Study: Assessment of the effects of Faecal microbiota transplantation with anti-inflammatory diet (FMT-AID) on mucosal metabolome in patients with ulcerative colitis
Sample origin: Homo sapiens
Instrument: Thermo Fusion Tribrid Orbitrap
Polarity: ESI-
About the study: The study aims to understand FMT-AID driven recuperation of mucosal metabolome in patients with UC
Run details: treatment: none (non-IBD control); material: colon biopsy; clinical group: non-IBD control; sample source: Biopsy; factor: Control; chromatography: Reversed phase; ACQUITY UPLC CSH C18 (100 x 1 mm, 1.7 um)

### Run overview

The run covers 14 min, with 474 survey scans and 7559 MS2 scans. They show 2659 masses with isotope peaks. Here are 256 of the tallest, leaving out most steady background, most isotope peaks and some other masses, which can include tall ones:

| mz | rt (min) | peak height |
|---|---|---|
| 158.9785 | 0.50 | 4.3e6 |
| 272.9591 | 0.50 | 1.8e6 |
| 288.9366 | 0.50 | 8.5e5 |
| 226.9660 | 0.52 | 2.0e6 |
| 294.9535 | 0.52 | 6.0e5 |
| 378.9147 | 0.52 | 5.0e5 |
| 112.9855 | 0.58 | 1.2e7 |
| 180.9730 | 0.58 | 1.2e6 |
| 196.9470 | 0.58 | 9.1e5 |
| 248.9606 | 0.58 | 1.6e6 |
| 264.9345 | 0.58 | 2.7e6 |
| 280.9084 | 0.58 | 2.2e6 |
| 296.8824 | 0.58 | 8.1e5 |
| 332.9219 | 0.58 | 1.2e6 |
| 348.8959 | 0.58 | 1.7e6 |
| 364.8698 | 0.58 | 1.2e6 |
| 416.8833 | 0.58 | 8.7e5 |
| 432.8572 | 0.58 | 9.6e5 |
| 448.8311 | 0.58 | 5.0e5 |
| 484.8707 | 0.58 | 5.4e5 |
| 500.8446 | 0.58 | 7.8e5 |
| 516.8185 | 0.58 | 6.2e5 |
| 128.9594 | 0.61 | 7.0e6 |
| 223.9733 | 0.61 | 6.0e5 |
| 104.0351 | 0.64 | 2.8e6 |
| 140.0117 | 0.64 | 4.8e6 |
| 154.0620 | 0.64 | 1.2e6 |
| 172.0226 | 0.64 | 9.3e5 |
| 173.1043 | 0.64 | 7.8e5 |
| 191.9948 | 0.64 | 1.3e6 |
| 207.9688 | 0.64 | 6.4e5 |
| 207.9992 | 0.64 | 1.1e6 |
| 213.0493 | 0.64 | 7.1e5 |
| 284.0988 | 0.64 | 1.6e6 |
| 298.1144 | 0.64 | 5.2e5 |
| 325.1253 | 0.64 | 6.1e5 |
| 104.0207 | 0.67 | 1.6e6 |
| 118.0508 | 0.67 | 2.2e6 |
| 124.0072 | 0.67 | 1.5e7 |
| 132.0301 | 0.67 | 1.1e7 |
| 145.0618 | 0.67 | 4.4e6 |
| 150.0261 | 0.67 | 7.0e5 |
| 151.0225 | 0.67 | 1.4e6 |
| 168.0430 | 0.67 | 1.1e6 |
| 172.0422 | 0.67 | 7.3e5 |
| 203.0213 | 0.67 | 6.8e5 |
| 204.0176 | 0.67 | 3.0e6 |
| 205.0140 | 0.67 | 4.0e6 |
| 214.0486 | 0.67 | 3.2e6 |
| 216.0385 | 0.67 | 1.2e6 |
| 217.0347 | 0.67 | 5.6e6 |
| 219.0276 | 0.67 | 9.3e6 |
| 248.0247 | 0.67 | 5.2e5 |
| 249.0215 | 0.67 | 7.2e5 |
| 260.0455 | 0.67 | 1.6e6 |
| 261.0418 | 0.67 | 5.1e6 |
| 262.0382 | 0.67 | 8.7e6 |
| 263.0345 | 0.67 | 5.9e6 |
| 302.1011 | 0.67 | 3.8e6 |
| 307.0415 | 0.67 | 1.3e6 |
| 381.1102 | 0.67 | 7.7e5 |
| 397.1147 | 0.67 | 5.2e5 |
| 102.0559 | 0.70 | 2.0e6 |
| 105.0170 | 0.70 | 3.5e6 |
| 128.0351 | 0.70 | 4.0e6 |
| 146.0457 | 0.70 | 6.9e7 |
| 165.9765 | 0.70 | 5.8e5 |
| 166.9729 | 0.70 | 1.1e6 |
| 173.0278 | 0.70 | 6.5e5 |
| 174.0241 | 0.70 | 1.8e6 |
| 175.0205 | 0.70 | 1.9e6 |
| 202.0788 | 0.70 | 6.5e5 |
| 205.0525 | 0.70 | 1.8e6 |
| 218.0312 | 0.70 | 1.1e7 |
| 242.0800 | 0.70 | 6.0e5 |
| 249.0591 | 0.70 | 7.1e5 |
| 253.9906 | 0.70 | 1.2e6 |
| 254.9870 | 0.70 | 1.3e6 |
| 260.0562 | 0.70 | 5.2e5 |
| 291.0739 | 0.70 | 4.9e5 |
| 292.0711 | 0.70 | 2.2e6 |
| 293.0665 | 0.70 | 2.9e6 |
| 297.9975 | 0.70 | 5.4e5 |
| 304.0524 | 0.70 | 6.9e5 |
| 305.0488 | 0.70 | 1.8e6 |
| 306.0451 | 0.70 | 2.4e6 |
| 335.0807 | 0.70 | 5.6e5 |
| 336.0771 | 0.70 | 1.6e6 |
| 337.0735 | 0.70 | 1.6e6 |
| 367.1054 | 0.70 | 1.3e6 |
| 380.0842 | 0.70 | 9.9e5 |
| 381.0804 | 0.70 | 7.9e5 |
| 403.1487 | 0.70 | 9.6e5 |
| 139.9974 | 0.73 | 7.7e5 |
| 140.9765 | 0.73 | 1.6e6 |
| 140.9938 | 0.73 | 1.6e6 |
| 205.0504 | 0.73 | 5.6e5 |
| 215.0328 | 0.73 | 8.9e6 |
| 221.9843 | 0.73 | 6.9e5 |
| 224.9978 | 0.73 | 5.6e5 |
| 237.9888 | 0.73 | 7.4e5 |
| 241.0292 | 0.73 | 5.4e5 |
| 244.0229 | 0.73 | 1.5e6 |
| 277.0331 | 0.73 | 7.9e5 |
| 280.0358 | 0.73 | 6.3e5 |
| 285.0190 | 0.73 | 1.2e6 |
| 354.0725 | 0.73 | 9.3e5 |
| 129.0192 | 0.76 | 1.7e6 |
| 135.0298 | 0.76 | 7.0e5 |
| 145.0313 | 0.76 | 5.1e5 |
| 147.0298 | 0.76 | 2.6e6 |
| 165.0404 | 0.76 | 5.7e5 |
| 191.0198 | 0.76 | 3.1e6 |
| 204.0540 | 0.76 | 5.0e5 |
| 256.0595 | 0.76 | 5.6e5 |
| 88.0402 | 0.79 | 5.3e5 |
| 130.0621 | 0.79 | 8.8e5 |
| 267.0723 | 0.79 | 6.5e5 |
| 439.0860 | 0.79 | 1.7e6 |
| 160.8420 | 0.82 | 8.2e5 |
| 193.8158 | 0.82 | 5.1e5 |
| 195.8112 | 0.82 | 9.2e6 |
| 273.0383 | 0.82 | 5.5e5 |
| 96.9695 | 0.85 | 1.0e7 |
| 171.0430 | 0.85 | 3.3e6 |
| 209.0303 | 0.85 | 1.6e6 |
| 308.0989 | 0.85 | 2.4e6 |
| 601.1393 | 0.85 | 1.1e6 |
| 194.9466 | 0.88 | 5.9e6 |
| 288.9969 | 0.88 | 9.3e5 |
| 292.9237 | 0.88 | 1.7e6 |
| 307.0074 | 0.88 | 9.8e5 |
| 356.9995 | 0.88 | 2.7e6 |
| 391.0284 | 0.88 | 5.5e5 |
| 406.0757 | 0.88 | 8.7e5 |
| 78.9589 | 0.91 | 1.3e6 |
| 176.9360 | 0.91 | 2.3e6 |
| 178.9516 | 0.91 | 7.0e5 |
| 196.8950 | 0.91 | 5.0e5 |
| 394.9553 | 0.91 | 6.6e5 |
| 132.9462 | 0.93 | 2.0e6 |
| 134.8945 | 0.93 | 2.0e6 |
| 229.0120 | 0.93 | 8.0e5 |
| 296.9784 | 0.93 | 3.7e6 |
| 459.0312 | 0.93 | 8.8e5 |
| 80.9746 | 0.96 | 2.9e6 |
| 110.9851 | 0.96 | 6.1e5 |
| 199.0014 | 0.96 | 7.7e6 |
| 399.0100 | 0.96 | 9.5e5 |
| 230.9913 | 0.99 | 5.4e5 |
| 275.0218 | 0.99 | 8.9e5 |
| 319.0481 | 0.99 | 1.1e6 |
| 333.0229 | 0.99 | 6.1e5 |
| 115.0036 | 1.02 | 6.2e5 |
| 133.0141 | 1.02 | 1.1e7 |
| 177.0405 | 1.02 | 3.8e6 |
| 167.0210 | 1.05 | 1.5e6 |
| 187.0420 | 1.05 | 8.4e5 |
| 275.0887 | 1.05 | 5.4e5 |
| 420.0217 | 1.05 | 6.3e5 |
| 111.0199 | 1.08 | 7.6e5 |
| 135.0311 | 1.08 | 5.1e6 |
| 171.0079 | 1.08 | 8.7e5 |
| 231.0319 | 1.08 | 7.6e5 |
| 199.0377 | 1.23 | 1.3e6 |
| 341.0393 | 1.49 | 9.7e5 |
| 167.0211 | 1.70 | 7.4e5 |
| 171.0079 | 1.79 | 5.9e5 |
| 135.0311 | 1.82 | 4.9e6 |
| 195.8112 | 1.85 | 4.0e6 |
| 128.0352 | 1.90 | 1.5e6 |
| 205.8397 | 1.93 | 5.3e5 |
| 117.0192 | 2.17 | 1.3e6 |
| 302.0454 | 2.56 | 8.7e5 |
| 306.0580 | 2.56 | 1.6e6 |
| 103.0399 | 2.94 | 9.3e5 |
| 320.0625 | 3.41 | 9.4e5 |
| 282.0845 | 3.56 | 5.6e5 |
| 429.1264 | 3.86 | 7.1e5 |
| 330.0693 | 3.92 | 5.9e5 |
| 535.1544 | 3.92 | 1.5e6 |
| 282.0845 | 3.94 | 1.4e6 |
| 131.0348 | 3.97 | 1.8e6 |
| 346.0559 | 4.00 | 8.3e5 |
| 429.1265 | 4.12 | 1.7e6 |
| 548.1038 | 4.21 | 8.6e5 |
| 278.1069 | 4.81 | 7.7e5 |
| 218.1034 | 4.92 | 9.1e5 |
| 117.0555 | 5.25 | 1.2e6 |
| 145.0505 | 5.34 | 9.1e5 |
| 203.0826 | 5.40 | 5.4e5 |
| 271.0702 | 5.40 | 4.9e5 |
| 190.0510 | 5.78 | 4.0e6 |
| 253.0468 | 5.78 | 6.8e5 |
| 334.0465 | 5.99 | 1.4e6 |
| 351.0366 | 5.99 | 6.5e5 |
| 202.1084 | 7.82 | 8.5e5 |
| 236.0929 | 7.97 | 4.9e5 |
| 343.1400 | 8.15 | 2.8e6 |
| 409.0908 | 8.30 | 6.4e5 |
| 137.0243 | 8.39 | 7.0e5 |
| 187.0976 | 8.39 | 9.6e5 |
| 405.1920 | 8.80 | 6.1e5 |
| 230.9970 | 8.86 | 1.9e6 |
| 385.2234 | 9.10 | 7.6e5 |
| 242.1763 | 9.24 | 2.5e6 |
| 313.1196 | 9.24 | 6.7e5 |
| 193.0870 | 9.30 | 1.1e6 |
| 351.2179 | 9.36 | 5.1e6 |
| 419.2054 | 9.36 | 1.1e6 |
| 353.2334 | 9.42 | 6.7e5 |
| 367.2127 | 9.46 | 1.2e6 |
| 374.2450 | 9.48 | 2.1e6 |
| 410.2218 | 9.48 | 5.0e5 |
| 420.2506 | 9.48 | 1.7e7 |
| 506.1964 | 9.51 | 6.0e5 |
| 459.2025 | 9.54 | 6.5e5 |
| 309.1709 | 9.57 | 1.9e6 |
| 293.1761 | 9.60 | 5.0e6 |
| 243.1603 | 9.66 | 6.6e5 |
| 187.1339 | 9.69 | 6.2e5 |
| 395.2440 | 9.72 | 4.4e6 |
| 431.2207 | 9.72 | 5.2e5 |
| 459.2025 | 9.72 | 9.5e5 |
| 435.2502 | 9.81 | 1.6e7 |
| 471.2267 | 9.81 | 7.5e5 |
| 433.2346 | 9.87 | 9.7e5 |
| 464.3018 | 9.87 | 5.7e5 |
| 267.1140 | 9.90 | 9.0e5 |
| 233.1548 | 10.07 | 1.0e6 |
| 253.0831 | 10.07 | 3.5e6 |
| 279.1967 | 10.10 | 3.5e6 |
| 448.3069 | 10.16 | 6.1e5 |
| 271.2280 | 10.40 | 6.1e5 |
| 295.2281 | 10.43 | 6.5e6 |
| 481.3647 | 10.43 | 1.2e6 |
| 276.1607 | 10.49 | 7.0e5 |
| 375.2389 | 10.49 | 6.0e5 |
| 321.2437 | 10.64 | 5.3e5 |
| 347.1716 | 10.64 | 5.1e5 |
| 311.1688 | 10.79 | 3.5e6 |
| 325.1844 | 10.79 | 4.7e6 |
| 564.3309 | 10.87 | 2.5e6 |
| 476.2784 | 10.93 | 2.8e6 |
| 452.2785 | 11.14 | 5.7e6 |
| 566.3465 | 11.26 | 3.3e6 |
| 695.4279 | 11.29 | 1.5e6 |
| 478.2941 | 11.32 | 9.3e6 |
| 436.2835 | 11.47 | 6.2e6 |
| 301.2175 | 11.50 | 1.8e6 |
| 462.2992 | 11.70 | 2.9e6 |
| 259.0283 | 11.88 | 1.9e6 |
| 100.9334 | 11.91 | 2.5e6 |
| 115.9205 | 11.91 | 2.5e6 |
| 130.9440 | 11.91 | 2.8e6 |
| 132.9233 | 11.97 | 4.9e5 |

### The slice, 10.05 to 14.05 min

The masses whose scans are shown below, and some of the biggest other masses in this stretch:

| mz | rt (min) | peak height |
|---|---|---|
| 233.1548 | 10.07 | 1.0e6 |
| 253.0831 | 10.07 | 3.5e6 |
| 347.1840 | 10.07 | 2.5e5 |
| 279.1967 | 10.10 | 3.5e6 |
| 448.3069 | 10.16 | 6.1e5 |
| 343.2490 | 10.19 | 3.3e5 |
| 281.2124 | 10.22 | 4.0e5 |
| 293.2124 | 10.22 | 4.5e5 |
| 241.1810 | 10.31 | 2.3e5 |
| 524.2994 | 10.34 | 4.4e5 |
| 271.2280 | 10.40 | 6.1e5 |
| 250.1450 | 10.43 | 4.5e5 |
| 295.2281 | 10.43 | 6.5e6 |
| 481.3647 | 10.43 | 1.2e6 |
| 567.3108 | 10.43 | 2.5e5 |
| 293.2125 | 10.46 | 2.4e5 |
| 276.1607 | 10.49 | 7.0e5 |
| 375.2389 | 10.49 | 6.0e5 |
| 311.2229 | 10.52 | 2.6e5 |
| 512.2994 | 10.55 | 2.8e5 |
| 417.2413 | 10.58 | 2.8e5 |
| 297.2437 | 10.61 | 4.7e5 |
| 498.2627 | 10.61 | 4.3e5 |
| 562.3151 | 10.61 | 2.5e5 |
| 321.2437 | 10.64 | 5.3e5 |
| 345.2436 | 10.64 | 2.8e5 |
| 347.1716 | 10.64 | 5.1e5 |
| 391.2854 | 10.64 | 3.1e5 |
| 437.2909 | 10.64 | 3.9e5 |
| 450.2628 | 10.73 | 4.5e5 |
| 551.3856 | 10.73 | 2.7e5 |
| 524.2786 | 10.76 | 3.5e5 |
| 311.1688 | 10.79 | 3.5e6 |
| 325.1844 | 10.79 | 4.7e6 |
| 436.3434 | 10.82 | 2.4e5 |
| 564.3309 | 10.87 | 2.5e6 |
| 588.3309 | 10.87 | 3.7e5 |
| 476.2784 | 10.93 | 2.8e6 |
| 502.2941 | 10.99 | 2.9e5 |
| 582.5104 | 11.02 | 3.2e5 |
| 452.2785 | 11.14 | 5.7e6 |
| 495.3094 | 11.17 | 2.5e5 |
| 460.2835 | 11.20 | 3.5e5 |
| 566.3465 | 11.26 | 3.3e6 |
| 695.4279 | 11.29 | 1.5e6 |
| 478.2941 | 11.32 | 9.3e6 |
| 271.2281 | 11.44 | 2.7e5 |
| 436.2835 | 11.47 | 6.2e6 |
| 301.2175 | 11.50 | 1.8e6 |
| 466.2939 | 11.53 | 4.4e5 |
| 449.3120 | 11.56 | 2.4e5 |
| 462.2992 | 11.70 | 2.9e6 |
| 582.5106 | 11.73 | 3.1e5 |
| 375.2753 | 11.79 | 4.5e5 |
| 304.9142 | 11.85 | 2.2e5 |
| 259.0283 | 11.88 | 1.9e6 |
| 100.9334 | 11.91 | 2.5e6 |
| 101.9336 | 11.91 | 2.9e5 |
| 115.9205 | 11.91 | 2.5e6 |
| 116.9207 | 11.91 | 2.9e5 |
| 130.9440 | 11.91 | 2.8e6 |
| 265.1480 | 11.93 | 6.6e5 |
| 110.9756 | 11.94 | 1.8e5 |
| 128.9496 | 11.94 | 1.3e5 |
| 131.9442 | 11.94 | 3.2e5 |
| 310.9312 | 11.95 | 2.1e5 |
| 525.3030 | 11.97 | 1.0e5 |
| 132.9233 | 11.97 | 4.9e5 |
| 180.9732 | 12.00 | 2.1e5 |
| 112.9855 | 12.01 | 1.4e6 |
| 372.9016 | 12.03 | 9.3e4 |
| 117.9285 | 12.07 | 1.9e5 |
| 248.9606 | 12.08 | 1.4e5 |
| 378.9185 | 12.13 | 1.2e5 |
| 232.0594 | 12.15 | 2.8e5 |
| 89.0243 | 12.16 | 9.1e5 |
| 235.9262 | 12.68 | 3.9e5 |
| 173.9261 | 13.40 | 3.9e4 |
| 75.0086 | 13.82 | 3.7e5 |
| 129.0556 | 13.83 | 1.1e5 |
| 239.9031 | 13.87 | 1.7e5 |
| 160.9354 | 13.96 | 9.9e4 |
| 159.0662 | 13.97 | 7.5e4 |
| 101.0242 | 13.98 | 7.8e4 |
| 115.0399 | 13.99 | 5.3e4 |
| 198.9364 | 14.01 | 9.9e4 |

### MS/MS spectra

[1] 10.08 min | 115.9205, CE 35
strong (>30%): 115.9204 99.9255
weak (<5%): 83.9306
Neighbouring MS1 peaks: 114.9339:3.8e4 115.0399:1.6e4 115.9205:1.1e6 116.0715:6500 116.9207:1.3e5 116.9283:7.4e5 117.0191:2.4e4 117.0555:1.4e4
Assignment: Reads as inorganic or metal-containing ion.

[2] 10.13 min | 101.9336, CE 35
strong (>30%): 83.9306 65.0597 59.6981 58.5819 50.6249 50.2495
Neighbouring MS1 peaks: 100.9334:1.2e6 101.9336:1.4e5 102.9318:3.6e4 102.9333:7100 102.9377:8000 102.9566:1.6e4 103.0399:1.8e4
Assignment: Reads as inorganic or metal-containing ion. A better scan would help confirm this.

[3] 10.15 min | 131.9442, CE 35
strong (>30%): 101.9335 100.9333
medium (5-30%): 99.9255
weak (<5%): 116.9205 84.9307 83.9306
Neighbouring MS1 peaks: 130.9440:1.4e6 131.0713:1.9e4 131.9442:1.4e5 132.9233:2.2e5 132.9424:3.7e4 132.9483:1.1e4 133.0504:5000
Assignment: Reads as inorganic or metal-containing ion.

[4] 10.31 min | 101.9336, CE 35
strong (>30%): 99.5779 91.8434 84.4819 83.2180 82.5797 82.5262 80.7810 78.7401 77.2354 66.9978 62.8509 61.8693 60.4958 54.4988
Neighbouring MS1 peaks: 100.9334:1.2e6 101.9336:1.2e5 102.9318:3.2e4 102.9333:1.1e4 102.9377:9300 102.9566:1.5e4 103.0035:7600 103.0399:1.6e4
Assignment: Reads as inorganic or metal-containing ion. A better scan would help confirm this.

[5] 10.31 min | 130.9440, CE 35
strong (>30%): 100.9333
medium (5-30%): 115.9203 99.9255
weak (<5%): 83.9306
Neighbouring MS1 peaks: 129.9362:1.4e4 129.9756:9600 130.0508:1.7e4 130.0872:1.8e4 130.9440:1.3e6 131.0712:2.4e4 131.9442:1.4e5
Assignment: Reads as inorganic or metal-containing ion.

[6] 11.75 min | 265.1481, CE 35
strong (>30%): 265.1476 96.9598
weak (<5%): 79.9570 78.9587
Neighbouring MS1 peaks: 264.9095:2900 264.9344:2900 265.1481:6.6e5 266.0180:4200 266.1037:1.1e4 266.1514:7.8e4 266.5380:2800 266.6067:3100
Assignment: Dodecyl sulfate, CCCCCCCCCCCCOS(=O)(=O)O or a close isomer (C12H26O4S, [M-H]-). Likely class: Organic sulfuric acids and derivatives.
Peak formulas, by exact mass:
- 96.9598 HO4S-
- 265.1476 C12H25O4S- precursor

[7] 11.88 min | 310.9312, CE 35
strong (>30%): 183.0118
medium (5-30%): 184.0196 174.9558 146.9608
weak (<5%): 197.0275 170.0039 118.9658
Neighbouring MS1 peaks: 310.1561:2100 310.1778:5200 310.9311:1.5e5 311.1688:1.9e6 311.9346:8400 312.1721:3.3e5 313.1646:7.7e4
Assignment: Reads as inorganic or metal-containing ion. A better scan would help confirm this. The spectrum may be mixed.

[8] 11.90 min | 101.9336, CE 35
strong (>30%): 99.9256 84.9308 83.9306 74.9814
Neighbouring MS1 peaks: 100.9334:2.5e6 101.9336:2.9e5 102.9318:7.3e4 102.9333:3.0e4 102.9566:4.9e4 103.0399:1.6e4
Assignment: Reads as inorganic or metal-containing ion. A better scan would help confirm this.

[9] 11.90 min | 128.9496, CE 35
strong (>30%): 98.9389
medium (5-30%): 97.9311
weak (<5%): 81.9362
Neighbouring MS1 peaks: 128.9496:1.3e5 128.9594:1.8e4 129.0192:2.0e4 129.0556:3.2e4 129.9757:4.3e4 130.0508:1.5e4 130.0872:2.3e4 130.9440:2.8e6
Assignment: Reads as inorganic or metal-containing ion.

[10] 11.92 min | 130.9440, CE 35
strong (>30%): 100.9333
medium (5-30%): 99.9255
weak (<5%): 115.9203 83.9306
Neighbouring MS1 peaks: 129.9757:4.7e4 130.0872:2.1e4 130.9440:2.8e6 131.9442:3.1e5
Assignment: Reads as inorganic or metal-containing ion.

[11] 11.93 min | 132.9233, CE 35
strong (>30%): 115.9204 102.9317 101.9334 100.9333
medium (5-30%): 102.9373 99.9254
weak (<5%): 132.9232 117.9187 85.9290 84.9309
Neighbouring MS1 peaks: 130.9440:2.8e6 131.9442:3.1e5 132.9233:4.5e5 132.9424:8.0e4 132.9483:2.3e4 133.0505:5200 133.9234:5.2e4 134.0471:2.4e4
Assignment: Reads as inorganic or metal-containing ion.

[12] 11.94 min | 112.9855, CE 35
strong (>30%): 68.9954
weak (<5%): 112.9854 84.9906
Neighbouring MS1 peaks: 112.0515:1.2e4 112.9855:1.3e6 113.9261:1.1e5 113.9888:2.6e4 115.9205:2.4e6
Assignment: [M-H]- of C2HF3O2, probably Trifluoroacetic acid, O=C(O)C(F)(F)F.
Peak formulas, by exact mass:
- 68.9954 CF3- loss of CO2
- 112.9854 C2F3O2- precursor
Structure candidates for C2HF3O2 [M-H]-, most likely first:
- Trifluoroacetic acid, O=C(O)C(F)(F)F 81%
- other 19%

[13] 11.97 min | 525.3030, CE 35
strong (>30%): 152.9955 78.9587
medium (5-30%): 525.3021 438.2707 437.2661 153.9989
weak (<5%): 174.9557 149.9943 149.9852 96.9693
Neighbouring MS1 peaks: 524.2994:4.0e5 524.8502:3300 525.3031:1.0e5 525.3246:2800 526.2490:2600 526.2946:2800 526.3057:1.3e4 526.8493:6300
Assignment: Composition C24H47NO9P-; not identified further. What was isolated is the M+1 isotope of that ion.

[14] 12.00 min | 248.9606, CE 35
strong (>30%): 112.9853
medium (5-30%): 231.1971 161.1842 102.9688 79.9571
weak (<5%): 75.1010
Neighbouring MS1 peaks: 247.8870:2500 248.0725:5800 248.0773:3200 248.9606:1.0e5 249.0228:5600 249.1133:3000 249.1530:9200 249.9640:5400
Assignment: Reads as inorganic or metal-containing ion.

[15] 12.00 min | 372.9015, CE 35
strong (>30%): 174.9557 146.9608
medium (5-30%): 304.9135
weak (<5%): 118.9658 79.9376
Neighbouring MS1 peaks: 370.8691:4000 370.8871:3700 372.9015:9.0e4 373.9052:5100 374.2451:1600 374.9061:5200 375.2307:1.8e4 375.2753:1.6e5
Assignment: Reads as inorganic or metal-containing ion.

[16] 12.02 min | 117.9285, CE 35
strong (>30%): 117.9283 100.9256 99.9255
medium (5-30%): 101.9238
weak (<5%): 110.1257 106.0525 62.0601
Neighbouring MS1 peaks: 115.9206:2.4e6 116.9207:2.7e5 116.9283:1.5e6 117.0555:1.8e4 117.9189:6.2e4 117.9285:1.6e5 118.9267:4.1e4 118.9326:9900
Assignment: Reads as inorganic or metal-containing ion. A better scan would help confirm this.

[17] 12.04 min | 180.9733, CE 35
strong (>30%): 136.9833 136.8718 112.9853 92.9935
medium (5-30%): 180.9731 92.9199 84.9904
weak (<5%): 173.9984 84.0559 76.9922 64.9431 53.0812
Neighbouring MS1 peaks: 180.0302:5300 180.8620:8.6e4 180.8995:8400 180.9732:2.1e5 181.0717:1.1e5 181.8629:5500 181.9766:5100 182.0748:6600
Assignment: Reads as inorganic or metal-containing ion. The spectrum may be mixed.

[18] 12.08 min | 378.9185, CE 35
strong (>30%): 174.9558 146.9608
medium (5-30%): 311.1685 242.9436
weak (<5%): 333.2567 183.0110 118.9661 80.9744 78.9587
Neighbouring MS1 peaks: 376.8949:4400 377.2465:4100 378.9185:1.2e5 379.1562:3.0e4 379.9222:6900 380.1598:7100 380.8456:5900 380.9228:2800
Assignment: Reads as inorganic or metal-containing ion.

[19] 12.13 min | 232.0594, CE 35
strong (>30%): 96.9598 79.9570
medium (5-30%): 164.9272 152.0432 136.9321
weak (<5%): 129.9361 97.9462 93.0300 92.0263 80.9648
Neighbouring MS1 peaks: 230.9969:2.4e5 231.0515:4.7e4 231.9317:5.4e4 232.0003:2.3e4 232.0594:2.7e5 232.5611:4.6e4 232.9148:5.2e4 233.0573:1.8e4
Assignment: Reads as multiply charged ion. This ion alone may not settle the call.

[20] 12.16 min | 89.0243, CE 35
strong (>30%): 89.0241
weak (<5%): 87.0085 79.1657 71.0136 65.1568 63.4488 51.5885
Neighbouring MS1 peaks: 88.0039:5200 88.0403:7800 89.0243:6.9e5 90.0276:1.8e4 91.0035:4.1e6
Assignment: Ion C3H5O3-, likely [M-H]- of C3H6O3; structure open.

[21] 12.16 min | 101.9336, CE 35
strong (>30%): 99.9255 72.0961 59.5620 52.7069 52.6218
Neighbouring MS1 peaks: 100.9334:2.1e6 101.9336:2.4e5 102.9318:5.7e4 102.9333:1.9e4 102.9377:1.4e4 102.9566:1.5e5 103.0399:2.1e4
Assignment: Reads as inorganic or metal-containing ion. A better scan would help confirm this.

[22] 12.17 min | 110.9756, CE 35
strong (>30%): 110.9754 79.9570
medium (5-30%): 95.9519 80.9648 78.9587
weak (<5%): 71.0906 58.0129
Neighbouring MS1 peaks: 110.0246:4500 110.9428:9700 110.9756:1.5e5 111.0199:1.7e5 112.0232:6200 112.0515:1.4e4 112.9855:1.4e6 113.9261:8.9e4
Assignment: [M-H]- of CH4O4S, probably Methyl bisulfate, COS(=O)(=O)O. Likely class: Organic sulfuric acids and derivatives. The spectrum may be mixed.
Peak formulas, by exact mass:
- 80.9648 HO3S- loss of CH2O
- 110.9754 CH3O4S- precursor
Structure candidates for CH4O4S [M-H]-, most likely first:
- Methyl bisulfate, COS(=O)(=O)O 81%
- other 19%

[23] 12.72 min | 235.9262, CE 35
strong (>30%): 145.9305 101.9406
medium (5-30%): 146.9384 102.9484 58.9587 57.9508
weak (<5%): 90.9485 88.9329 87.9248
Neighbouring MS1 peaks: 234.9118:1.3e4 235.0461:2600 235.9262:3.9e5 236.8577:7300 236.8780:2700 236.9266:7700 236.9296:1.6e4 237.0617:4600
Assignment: Reads as inorganic or metal-containing ion.

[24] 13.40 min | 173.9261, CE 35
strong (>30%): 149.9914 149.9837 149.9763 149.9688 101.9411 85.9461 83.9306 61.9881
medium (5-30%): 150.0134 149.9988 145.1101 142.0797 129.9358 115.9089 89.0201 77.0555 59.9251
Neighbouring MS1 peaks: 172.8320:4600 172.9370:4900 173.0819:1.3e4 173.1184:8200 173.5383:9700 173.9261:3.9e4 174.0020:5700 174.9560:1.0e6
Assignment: Reads as inorganic or metal-containing ion.

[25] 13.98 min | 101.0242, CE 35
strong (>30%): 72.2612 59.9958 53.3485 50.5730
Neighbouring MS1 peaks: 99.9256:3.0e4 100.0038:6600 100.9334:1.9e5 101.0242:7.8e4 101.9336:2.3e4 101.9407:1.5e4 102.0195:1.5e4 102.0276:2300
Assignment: Composition C4H5O3-; not identified further. A better scan would help confirm this. Much of the strong signal is not assigned to this ion. The spectrum may be mixed.

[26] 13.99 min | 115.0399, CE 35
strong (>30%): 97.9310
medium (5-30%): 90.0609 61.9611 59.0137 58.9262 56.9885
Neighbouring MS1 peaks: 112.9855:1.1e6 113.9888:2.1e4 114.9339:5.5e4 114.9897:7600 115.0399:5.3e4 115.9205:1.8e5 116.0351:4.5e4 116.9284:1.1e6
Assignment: Composition C5H7O3-; not identified further. A better scan would help confirm this. Much of the strong signal is not assigned to this ion. The spectrum may be mixed.

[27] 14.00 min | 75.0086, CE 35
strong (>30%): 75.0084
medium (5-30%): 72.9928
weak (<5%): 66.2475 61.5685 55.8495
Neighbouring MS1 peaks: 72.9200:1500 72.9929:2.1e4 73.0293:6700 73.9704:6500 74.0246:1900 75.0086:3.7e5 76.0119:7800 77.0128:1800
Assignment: Composition C2H3O3-; not identified further. A better scan would help confirm this.

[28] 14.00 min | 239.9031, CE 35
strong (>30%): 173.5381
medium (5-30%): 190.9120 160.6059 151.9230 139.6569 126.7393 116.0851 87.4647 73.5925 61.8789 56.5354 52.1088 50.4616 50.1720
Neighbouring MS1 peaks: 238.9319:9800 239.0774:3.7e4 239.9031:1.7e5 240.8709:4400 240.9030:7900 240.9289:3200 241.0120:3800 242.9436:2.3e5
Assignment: Reads as inorganic or metal-containing ion. A better scan would help confirm this.

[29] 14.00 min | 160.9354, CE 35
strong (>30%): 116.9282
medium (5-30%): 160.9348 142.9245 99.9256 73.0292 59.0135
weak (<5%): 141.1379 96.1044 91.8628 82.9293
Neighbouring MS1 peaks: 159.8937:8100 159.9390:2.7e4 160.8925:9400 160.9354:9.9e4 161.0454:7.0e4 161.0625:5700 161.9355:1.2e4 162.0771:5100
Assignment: Reads as inorganic or metal-containing ion. The spectrum may be mixed.

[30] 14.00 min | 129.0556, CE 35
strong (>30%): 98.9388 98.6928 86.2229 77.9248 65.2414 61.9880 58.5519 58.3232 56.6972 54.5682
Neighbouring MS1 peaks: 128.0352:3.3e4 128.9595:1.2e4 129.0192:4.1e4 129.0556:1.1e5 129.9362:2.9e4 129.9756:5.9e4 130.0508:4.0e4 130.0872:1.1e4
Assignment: Tentative composition C6H9O3-. A better scan would help confirm this. Much of the strong signal is not assigned to this ion.

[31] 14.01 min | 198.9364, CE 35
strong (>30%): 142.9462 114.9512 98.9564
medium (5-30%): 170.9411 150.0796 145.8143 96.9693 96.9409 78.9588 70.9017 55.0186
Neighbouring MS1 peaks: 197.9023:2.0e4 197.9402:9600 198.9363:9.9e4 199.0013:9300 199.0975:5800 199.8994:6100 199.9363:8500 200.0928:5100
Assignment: Reads as inorganic or metal-containing ion.

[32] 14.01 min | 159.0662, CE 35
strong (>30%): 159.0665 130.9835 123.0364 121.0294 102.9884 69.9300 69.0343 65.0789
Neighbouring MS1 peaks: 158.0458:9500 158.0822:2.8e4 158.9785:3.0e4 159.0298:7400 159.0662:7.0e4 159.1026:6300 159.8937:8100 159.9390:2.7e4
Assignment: Composition C7H11O4-; not identified further. A better scan would help confirm this. Much of the strong signal is not assigned to this ion.

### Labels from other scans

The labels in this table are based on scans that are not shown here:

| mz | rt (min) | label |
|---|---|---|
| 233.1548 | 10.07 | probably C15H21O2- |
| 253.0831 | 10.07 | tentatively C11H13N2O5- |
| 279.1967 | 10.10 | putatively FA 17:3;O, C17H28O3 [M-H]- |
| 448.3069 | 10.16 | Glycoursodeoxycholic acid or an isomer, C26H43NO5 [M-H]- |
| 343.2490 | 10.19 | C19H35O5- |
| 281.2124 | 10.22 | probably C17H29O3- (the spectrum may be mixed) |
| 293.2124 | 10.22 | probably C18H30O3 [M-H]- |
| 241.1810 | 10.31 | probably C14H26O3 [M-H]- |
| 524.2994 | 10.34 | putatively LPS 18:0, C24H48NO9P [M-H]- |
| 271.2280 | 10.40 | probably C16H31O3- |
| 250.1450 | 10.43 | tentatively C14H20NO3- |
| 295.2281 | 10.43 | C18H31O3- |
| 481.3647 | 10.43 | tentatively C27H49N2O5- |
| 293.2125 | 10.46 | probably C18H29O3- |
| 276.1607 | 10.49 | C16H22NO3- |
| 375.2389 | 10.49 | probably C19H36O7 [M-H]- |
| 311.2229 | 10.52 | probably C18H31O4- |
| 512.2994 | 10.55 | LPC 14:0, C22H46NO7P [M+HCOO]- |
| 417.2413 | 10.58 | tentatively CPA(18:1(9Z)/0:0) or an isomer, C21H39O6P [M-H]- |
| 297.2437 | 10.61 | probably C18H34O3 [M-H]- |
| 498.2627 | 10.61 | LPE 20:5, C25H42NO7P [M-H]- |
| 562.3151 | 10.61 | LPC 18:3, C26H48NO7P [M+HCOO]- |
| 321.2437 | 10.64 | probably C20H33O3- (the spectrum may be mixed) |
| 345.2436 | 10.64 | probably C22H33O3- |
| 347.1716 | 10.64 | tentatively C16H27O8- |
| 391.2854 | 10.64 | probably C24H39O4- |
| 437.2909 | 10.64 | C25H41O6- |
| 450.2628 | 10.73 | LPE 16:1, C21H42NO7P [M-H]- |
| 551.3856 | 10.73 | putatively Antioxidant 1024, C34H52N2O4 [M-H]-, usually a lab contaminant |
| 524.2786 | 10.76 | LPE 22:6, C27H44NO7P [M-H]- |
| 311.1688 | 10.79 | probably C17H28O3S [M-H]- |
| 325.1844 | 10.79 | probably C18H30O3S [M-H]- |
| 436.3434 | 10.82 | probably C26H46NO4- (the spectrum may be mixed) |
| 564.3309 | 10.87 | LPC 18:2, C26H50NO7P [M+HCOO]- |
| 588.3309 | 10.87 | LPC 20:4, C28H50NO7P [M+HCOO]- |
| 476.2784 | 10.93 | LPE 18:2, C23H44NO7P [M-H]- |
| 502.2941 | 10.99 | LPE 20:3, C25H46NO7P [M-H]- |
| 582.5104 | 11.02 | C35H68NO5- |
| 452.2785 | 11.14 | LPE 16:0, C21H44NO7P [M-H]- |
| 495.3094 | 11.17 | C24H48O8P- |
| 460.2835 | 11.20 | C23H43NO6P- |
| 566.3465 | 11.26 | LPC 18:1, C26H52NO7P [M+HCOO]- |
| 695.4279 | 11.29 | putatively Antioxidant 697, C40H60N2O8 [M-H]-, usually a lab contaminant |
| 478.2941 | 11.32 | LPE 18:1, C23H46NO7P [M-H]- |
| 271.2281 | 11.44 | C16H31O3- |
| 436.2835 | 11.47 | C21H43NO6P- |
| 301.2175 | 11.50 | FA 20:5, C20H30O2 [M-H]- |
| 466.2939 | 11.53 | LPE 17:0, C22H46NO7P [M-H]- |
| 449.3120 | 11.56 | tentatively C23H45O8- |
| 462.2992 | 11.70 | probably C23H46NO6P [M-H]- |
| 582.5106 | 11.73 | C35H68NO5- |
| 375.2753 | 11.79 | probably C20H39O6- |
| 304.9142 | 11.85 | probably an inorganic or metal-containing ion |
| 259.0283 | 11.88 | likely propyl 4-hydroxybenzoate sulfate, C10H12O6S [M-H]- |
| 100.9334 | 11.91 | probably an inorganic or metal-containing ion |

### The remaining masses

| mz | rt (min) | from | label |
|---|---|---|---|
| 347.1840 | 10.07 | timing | probably [M-H+HCOONa]- of the molecule that gives 279.1967 (putatively FA 17:3;O) |
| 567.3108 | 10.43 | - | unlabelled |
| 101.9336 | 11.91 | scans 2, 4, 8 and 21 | probably an inorganic or metal-containing ion |
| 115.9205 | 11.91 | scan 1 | probably an inorganic or metal-containing ion |
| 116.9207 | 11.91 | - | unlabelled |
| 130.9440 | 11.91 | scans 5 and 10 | probably an inorganic or metal-containing ion |
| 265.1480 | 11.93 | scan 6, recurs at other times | Dodecyl sulfate or an isomer, C12H26O4S [M-H]-, usually a lab contaminant (perhaps background, or a peak's tail) |
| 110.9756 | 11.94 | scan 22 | likely Methyl bisulfate, CH4O4S [M-H]- (the spectrum may be mixed) |
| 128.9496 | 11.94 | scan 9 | probably an inorganic or metal-containing ion |
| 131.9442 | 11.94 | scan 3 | probably an inorganic or metal-containing ion |
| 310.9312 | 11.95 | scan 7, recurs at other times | probably an inorganic or metal-containing ion (perhaps background, or a peak's tail) |
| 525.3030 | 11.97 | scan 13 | perhaps an isotope peak of C24H47NO9P- |
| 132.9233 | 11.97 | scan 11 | probably an inorganic or metal-containing ion |
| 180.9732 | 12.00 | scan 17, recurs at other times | probably an inorganic or metal-containing ion (perhaps background, or a peak's tail) |
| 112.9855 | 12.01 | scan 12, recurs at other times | likely Trifluoroacetic acid, C2HF3O2 [M-H]-, usually a lab contaminant (perhaps background, or a peak's tail) |
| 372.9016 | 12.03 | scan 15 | probably an inorganic or metal-containing ion |
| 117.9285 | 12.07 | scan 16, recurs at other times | probably an inorganic or metal-containing ion (perhaps background, or a peak's tail) |
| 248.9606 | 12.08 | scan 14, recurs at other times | probably an inorganic or metal-containing ion (perhaps background, or a peak's tail) |
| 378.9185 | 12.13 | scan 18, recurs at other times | probably an inorganic or metal-containing ion (perhaps background, or a peak's tail) |
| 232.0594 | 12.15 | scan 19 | probably a multiply charged ion |
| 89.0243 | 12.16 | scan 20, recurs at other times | probably C3H6O3 [M-H]- (perhaps background, or a peak's tail) |
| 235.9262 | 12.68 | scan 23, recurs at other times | probably an inorganic or metal-containing ion (perhaps background, or a peak's tail) |
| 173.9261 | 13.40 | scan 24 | probably an inorganic or metal-containing ion |
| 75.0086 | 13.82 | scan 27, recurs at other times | probably C2H3O3- (perhaps background, or a peak's tail) |
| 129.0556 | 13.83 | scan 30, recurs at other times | tentatively C6H9O3- (the spectrum may be mixed) (perhaps background, or a peak's tail) |
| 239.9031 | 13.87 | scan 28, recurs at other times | probably an inorganic or metal-containing ion (perhaps background, or a peak's tail) |
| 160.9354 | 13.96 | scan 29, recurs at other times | probably an inorganic or metal-containing ion (perhaps background, or a peak's tail) |
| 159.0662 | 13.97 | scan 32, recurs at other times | probably C7H11O4- (the spectrum may be mixed) (perhaps background, or a peak's tail) |
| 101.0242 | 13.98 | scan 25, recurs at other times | probably C4H5O3- (the spectrum may be mixed) (perhaps background, or a peak's tail) |
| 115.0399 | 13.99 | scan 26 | probably C5H7O3- (the spectrum may be mixed) |
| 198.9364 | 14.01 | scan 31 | probably an inorganic or metal-containing ion |

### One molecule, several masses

- At 10.10 min, 2 masses probably come from one molecule, putatively FA 17:3;O (C17H28O3): 279.1967 [M-H]- and 347.1840 [M-H+HCOONa]-.